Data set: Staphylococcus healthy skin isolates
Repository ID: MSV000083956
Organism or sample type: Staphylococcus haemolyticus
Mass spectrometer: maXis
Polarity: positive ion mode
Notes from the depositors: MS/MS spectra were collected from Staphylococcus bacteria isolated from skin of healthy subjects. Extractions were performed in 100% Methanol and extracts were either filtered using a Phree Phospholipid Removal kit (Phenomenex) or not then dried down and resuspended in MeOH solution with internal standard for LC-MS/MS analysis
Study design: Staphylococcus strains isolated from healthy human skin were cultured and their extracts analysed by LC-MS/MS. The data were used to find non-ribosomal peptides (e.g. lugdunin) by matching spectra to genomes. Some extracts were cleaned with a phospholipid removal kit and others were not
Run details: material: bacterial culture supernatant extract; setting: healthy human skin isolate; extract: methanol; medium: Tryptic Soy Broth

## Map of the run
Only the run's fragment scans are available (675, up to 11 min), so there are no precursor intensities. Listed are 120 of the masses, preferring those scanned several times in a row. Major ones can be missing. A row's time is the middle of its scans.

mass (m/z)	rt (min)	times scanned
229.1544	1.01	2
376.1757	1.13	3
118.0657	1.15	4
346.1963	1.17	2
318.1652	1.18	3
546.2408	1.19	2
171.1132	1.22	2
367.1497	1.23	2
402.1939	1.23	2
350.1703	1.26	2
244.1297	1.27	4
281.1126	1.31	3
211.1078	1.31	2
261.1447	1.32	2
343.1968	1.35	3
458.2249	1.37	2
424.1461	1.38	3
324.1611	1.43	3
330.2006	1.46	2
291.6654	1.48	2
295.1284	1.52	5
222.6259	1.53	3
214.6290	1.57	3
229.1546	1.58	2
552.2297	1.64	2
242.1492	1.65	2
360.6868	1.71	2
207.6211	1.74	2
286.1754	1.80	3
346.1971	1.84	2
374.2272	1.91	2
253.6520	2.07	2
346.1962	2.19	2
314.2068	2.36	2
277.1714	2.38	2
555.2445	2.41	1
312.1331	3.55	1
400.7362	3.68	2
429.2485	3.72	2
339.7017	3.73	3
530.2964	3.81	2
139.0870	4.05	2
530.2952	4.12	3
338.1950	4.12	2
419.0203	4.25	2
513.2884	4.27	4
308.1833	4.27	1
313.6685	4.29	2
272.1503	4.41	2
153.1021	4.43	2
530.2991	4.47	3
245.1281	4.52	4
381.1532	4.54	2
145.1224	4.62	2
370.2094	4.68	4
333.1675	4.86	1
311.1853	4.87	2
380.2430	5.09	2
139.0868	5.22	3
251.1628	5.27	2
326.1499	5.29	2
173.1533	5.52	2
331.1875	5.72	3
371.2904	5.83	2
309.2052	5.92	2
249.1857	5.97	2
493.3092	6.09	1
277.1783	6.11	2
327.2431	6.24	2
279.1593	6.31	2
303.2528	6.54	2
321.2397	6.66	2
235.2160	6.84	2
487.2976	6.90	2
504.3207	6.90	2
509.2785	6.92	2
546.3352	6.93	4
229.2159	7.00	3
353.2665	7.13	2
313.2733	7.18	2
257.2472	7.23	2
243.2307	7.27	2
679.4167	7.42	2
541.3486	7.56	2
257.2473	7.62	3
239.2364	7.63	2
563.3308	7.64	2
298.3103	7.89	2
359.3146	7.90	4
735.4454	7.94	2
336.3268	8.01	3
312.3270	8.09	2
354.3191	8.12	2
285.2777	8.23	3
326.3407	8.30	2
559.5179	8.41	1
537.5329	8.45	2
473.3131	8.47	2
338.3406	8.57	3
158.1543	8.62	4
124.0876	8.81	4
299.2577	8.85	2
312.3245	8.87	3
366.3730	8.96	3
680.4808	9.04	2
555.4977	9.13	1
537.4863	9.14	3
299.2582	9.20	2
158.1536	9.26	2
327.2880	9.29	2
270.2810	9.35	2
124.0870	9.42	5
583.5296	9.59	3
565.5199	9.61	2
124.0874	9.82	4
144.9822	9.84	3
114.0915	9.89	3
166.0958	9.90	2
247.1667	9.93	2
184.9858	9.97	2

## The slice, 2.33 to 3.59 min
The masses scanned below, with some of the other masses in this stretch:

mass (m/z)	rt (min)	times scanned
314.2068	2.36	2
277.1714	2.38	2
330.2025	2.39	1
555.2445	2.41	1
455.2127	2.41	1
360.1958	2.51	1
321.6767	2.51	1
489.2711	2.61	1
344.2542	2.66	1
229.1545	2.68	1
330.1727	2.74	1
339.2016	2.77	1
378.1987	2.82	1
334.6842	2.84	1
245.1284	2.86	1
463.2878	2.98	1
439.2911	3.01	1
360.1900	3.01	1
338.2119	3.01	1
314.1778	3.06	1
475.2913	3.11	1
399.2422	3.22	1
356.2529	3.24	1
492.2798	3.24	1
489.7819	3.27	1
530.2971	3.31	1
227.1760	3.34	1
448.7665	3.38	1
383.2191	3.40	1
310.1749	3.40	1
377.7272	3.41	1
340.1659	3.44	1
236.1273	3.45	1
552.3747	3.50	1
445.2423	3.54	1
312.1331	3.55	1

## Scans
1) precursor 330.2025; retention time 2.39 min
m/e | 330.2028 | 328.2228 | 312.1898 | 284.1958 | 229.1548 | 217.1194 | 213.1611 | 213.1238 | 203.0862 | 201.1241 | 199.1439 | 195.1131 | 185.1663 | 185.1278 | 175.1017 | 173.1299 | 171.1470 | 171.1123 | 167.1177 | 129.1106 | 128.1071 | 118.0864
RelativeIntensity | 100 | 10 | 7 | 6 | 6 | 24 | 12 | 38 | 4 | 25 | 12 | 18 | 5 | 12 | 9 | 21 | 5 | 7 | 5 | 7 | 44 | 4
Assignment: Losses from the precursor: H2O to 312.1898, CH2O2 to 284.1958. Tentative composition C15H28N3O5+.

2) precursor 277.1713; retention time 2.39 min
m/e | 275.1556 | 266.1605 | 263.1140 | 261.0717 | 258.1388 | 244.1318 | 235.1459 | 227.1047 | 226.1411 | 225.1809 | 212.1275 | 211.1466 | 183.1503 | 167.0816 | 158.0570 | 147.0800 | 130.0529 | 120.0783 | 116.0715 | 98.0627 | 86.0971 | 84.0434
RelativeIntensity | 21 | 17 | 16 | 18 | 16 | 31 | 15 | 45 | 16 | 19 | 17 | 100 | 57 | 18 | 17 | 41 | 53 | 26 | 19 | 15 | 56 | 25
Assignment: Small ions: 116.0715 C5H10NO2+, 86.0971 C5H12N+. Possible markers: 86.0971 (leucine or isoleucine immonium).

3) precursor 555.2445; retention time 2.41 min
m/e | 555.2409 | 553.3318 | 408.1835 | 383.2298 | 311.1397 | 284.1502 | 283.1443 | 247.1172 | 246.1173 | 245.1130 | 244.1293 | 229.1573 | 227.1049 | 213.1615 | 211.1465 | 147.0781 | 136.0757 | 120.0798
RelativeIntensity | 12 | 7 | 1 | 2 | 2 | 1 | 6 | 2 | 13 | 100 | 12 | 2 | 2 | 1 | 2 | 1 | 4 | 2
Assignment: Fragments: 283.1443 C17H19N2O2+, 245.1130 C10H17N2O5+, 244.1293 C10H18N3O4+. C28H35N4O8+; most likely C28H34N4O8 as [M+H]+. No structure assigned.
Ranked candidates for C28H34N4O8 [M+H]+: NC(Cc1ccccc1)C(=O)NC(Cc1ccc(O)cc1)C(=O)N1CCCC1C(=O)NC(CCC(=O)O)C(=O)O (in silico), p=20%; NC(Cc1ccc(O)cc1)C(=O)NC(Cc1ccccc1)C(=O)N1CCCC1C(=O)NC(CCC(=O)O)C(=O)O (in silico), p=3%; not listed, p=77%

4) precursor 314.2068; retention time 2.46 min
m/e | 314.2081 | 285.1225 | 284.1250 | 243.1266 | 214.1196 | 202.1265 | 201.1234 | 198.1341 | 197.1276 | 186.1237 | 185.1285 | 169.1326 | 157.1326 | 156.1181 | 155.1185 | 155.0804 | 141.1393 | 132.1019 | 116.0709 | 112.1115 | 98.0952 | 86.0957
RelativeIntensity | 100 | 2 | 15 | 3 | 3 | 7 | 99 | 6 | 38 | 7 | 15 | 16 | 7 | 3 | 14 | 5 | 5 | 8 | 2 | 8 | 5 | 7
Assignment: The ion is C15H28N3O4+. Likely class: Carboxylic acids and derivatives. A better scan would help confirm this.

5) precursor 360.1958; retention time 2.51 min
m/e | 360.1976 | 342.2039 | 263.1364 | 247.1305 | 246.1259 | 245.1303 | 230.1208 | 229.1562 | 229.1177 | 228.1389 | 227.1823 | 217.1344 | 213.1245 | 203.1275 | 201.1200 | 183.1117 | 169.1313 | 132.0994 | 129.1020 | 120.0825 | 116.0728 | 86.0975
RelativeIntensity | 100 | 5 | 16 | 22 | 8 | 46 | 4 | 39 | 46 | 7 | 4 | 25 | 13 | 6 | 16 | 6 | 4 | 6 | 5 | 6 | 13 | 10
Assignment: Fragments: 229.1562 C11H21N2O3+, 229.1177 C10H17N2O4+. Tentative composition C16H30N3O4S+.
Ranked candidates for C16H29N3O4S [M+H]+: Met-Leu-Pro, CSCCC(N)C(=O)NC(CC(C)C)C(=O)N1CCCC1C(=O)O, p=10%; Met-Ile-Pro, CCC(C)C(NC(=O)C(N)CCSC)C(=O)N1CCCC1C(=O)O, p=10%; not listed, p=80%

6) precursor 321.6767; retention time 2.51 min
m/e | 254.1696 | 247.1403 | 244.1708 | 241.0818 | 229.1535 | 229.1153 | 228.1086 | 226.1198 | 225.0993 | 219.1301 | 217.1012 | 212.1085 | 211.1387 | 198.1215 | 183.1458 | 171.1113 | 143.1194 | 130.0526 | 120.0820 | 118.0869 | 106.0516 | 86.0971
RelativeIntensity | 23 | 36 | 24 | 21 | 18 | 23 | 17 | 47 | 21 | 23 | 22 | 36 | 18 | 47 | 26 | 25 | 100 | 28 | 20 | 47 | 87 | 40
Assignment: Small ions: 118.0869 C5H12NO2+, 86.0971 C5H12N+. Possible markers: 86.0971 (leucine or isoleucine immonium).

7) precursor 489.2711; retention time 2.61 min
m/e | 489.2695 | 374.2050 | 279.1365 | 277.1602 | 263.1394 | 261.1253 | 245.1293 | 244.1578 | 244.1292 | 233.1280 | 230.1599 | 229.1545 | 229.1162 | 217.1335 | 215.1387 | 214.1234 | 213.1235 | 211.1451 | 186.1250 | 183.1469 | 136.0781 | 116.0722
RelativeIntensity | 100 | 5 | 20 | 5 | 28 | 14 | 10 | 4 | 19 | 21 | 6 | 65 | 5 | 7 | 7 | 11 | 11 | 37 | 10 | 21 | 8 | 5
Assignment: Assigned ions: 263.1394 C14H19N2O3+, 229.1545 C11H21N2O3+, 211.1451 C11H19N2O2+. Tentatively CC(C)CC(N)C(=O)N1CCCC1C(=O)NC(Cc1ccc(O)cc1)C(=O)N1CCCC1C(=O)O or a related isomer (C25H36N4O6, [M+H]+).
Ranked candidates for C25H36N4O6 [M+H]+: CC(C)CC(N)C(=O)N1CCCC1C(=O)NC(Cc1ccc(O)cc1)C(=O)N1CCCC1C(=O)O, p=13%; CCC(C)C(N)C(=O)N1CCCC1C(=O)NC(Cc1ccc(O)cc1)C(=O)N1CCCC1C(=O)O (in silico), p=5%; not listed, p=82%

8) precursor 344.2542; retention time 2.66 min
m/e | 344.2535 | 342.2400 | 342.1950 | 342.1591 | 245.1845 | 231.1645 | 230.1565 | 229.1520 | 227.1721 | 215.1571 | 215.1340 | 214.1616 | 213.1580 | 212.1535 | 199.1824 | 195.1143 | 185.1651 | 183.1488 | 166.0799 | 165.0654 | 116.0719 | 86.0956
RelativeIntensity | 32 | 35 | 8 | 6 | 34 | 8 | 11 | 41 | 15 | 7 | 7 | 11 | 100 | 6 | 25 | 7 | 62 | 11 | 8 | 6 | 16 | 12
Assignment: Assigned ions: 245.1845 C12H25N2O3+, 229.1520 C11H21N2O3+, 213.1580 C11H21N2O2+, 185.1651 C10H21N2O+. C17H34N3O4+; most likely C17H33N3O4 as [M+H]+. No structure assigned.

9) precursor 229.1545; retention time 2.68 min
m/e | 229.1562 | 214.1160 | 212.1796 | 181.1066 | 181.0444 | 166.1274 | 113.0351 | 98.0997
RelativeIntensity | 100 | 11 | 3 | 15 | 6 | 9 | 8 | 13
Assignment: The ion is C11H21N2O3+. A better scan would help confirm this.

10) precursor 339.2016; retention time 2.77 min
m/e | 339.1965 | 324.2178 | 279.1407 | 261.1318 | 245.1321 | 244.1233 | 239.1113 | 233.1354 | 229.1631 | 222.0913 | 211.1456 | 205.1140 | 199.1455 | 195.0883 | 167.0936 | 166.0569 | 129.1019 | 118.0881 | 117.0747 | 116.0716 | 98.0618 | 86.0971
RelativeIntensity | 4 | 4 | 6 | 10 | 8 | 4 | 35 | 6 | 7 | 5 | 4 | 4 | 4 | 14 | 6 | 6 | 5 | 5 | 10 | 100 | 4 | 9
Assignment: Tentative composition C16H27N4O4+.

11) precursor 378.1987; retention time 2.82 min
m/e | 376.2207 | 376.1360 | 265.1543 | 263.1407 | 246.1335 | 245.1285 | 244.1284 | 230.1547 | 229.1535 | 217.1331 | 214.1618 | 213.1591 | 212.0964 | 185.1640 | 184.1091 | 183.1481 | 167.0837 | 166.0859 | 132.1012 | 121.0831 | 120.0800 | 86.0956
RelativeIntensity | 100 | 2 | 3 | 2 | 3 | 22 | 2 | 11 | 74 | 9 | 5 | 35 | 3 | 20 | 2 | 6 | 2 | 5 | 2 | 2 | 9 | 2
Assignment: Tentative composition C19H28N3O5+. The call may need more than this one scan.
Ranked candidates for C19H27N3O5 [M+H]+: Tyr-Pro-Val, CC(C)C(NC(=O)C1CCCN1C(=O)C(N)Cc1ccc(O)cc1)C(=O)O, p=46%; not listed, p=54%

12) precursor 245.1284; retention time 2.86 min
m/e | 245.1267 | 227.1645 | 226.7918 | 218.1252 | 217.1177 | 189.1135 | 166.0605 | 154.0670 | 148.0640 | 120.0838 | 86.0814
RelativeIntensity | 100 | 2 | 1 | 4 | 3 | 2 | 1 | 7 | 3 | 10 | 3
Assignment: Losses from the precursor: C3H9NO2 to 154.0670. The ion is C14H17N2O2+. A better scan would help confirm this.

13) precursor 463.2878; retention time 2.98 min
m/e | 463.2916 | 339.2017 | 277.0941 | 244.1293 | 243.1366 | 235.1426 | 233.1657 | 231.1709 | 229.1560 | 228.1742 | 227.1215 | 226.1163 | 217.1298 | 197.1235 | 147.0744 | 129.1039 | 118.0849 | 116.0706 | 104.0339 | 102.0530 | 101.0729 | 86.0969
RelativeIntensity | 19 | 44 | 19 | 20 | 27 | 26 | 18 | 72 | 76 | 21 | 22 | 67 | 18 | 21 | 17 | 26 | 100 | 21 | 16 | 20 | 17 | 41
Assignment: Tentative composition C22H40N4NaO5+. This ion alone may not settle the call.

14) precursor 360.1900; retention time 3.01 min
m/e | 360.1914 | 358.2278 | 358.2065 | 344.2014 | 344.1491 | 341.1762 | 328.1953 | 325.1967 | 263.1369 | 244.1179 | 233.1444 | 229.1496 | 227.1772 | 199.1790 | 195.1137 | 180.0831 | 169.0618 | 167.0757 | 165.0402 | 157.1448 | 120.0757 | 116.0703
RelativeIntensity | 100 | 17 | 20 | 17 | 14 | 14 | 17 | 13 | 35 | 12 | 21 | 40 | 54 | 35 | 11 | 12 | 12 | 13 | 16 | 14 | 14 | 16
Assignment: Small ions: 116.0703 C5H10NO2+.

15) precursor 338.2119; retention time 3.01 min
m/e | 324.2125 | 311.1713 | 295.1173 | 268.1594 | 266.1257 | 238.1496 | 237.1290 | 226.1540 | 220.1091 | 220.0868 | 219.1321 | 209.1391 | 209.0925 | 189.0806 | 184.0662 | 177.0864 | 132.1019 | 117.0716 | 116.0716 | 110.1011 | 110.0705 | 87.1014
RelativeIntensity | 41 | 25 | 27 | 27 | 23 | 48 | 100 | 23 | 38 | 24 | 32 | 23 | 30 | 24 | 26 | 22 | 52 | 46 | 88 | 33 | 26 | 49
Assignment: Tentative composition C22H28NO2+. Much of the strong signal is not assigned to this ion.

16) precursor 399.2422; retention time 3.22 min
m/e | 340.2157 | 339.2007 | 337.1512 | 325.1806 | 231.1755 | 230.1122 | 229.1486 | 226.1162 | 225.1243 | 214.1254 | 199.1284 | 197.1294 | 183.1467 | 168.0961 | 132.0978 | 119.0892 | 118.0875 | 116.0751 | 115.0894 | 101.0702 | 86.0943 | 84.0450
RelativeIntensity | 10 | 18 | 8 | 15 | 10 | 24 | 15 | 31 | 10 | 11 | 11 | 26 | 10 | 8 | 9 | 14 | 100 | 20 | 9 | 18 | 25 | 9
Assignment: Small ions: 118.0875 C5H12NO2+, 101.0702 C4H9N2O+, 84.0450 C4H6NO+.

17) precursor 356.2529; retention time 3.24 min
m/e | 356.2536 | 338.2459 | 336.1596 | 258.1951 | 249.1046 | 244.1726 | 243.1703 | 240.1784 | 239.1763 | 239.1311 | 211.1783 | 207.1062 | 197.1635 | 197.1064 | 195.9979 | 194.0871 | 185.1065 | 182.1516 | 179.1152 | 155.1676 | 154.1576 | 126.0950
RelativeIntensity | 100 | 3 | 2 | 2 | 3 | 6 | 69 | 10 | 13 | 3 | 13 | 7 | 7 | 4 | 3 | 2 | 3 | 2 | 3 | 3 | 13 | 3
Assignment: C18H34N3O4+; most likely C18H33N3O4 as [M+H]+. No structure assigned. A better scan would help confirm this.

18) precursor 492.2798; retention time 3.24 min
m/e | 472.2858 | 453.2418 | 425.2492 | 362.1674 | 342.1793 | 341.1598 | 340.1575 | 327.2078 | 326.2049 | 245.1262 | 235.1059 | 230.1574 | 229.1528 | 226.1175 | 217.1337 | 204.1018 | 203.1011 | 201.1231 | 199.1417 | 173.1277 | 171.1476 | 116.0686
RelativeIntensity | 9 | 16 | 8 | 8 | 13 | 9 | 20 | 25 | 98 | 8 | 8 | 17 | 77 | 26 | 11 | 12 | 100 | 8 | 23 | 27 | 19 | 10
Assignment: Small ions: 116.0686 C5H10NO2+.

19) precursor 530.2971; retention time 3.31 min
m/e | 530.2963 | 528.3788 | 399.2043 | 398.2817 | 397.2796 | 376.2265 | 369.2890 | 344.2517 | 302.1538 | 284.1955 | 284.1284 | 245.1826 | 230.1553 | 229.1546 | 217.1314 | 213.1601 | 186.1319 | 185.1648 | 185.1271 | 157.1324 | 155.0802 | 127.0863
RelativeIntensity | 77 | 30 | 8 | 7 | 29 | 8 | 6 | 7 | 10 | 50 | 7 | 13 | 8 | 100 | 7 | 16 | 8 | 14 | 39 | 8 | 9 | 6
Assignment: C27H40N5O6+; most likely C27H39N5O6 as [M+H]+. No structure assigned. Likely class: Polypeptides.
Ranked candidates for C27H39N5O6 [M+H]+: CC(C)CC(NC(=O)C1CCCN1C(=O)C(Cc1ccccc1)NC(=O)C1CCCN1C(=O)CN)C(=O)O, p=16%; CCC(C)C(NC(=O)C1CCCN1C(=O)C(Cc1ccccc1)NC(=O)C1CCCN1C(=O)CN)C(=O)O, p=13%; not listed, p=71%

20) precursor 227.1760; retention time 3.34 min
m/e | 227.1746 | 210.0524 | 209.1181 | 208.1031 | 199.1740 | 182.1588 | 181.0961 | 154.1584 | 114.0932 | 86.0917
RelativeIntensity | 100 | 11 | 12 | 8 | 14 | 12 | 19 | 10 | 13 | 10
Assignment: Tentative composition C12H23N2O2+. A better scan would help confirm this.

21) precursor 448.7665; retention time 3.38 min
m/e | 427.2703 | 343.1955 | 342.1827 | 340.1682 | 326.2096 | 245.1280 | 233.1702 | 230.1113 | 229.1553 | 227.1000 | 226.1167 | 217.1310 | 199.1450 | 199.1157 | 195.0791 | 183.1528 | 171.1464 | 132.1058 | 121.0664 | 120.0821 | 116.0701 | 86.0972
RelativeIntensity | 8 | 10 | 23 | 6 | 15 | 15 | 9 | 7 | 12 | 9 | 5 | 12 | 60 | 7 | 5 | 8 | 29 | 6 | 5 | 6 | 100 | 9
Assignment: Small ions: 116.0701 C5H10NO2+, 86.0972 C5H12N+.

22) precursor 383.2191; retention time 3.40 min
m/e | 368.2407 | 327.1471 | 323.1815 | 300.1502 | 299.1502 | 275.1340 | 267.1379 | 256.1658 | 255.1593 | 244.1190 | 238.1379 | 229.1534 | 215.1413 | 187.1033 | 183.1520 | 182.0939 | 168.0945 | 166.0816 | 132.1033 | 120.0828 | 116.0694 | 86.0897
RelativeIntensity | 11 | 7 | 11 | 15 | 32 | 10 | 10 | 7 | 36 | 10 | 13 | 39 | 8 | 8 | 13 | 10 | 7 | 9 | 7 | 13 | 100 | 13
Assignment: Small ions: 132.1033 C6H14NO2+, 116.0694 C5H10NO2+.

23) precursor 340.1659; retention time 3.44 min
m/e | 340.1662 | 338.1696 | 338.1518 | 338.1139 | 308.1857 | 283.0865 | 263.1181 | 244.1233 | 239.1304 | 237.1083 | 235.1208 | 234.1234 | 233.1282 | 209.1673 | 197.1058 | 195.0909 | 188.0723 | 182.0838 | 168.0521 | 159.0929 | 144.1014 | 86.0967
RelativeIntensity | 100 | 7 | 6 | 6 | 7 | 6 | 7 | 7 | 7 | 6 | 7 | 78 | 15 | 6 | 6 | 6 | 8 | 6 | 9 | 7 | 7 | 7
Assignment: Small ions: 86.0967 C5H12N+. Candidate ion formulas, none certain: C19H22N3O3+ 0.18.

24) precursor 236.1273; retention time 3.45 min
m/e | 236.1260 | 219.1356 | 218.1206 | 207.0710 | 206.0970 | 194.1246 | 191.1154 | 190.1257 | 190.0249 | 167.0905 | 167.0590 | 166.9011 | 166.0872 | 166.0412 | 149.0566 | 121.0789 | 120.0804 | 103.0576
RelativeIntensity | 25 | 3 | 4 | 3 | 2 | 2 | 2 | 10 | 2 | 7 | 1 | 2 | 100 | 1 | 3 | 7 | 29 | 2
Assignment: Tentative composition C13H18NO3+. Likely class: Carboxylic acids and derivatives.
Ranked candidates for C13H17NO3 [M+H]+: 2-(2-methylpropanoylamino)-3-phenylpropanoic acid, CC(C)C(=O)NC(Cc1ccccc1)C(=O)O, p=29%; Phe-C4:0, CCCC(=O)NC(Cc1ccccc1)C(=O)O, p=16%; not listed, p=55%

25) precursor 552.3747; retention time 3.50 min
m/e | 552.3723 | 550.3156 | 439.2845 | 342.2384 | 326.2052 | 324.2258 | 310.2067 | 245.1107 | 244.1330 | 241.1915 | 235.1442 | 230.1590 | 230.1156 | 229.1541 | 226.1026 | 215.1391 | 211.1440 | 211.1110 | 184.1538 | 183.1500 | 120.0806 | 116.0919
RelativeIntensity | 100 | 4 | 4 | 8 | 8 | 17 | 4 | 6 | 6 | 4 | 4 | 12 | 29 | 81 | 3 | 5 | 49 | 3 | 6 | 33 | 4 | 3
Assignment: C28H50N5O6+; most likely C28H49N5O6 as [M+H]+. No structure assigned.
Ranked candidates for C28H49N5O6 [M+H]+: CC(C)CC(N)C(=O)N1CCCC1C(=O)NC(CC(C)C)C(=O)N1CCCC1C(=O)NC(CC(C)C)C(=O)O, p=11%; CCC(C)C(N)C(=O)N1CCCC1C(=O)NC(C(=O)N1CCCC1C(=O)NC(C(=O)O)C(C)CC)C(C)CC (in silico), p=4%; not listed, p=85%

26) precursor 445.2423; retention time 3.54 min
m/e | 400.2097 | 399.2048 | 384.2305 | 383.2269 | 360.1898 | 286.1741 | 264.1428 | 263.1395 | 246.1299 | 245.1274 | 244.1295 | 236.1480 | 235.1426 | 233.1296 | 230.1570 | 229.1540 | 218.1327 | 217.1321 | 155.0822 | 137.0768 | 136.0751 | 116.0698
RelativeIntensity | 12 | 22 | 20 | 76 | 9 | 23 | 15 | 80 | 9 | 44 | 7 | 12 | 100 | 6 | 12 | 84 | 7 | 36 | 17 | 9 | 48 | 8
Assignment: Losses from the precursor: C2H6O to 399.2048. Small ions: 116.0698 C5H10NO2+.

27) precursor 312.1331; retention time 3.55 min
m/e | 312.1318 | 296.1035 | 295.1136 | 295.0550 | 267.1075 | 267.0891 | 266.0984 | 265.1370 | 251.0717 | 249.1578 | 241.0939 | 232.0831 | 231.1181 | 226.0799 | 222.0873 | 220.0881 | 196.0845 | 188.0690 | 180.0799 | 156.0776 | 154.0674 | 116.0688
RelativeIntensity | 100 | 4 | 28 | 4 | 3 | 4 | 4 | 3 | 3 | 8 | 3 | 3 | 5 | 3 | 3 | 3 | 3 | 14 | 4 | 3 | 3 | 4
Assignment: Tentative composition C17H18N3O3+. A better scan would help confirm this.

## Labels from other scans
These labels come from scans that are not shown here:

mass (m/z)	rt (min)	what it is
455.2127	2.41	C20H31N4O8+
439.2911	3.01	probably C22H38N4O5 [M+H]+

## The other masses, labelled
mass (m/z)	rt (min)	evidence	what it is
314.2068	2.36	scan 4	probably C15H28N3O4+
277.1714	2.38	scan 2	unknown
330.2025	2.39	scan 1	tentatively C15H28N3O5+
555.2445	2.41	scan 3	probably C28H34N4O8 [M+H]+
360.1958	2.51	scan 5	tentatively C16H30N3O4S+
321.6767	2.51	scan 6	unknown
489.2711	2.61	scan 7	tentatively CC(C)CC(N)C(=O)N1CCCC1C(=O)NC(Cc1ccc(O)cc1)C(=O)N1CCCC1C(=O)O or an isomer, C25H36N4O6 [M+H]+
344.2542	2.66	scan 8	probably C17H33N3O4 [M+H]+
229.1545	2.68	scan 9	probably C11H21N2O3+
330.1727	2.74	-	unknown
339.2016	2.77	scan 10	tentatively C16H27N4O4+
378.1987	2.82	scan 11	tentatively C19H28N3O5+
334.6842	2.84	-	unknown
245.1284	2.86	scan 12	probably C14H17N2O2+
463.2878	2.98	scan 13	tentatively C22H40N4NaO5+
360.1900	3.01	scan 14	unknown
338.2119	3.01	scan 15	tentatively C22H28NO2+ (the spectrum may be mixed)
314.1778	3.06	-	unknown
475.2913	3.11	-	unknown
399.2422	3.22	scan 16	unknown
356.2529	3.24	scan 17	probably C18H33N3O4 [M+H]+
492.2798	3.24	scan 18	unknown
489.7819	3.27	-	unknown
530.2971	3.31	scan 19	probably C27H39N5O6 [M+H]+
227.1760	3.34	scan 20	tentatively C12H23N2O2+
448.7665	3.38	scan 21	unknown
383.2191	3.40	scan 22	unknown
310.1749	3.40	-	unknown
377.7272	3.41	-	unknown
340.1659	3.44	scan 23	unknown
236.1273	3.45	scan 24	tentatively C13H18NO3+
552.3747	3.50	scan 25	probably C28H49N5O6 [M+H]+
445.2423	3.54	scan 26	unknown
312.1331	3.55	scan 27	tentatively C17H18N3O3+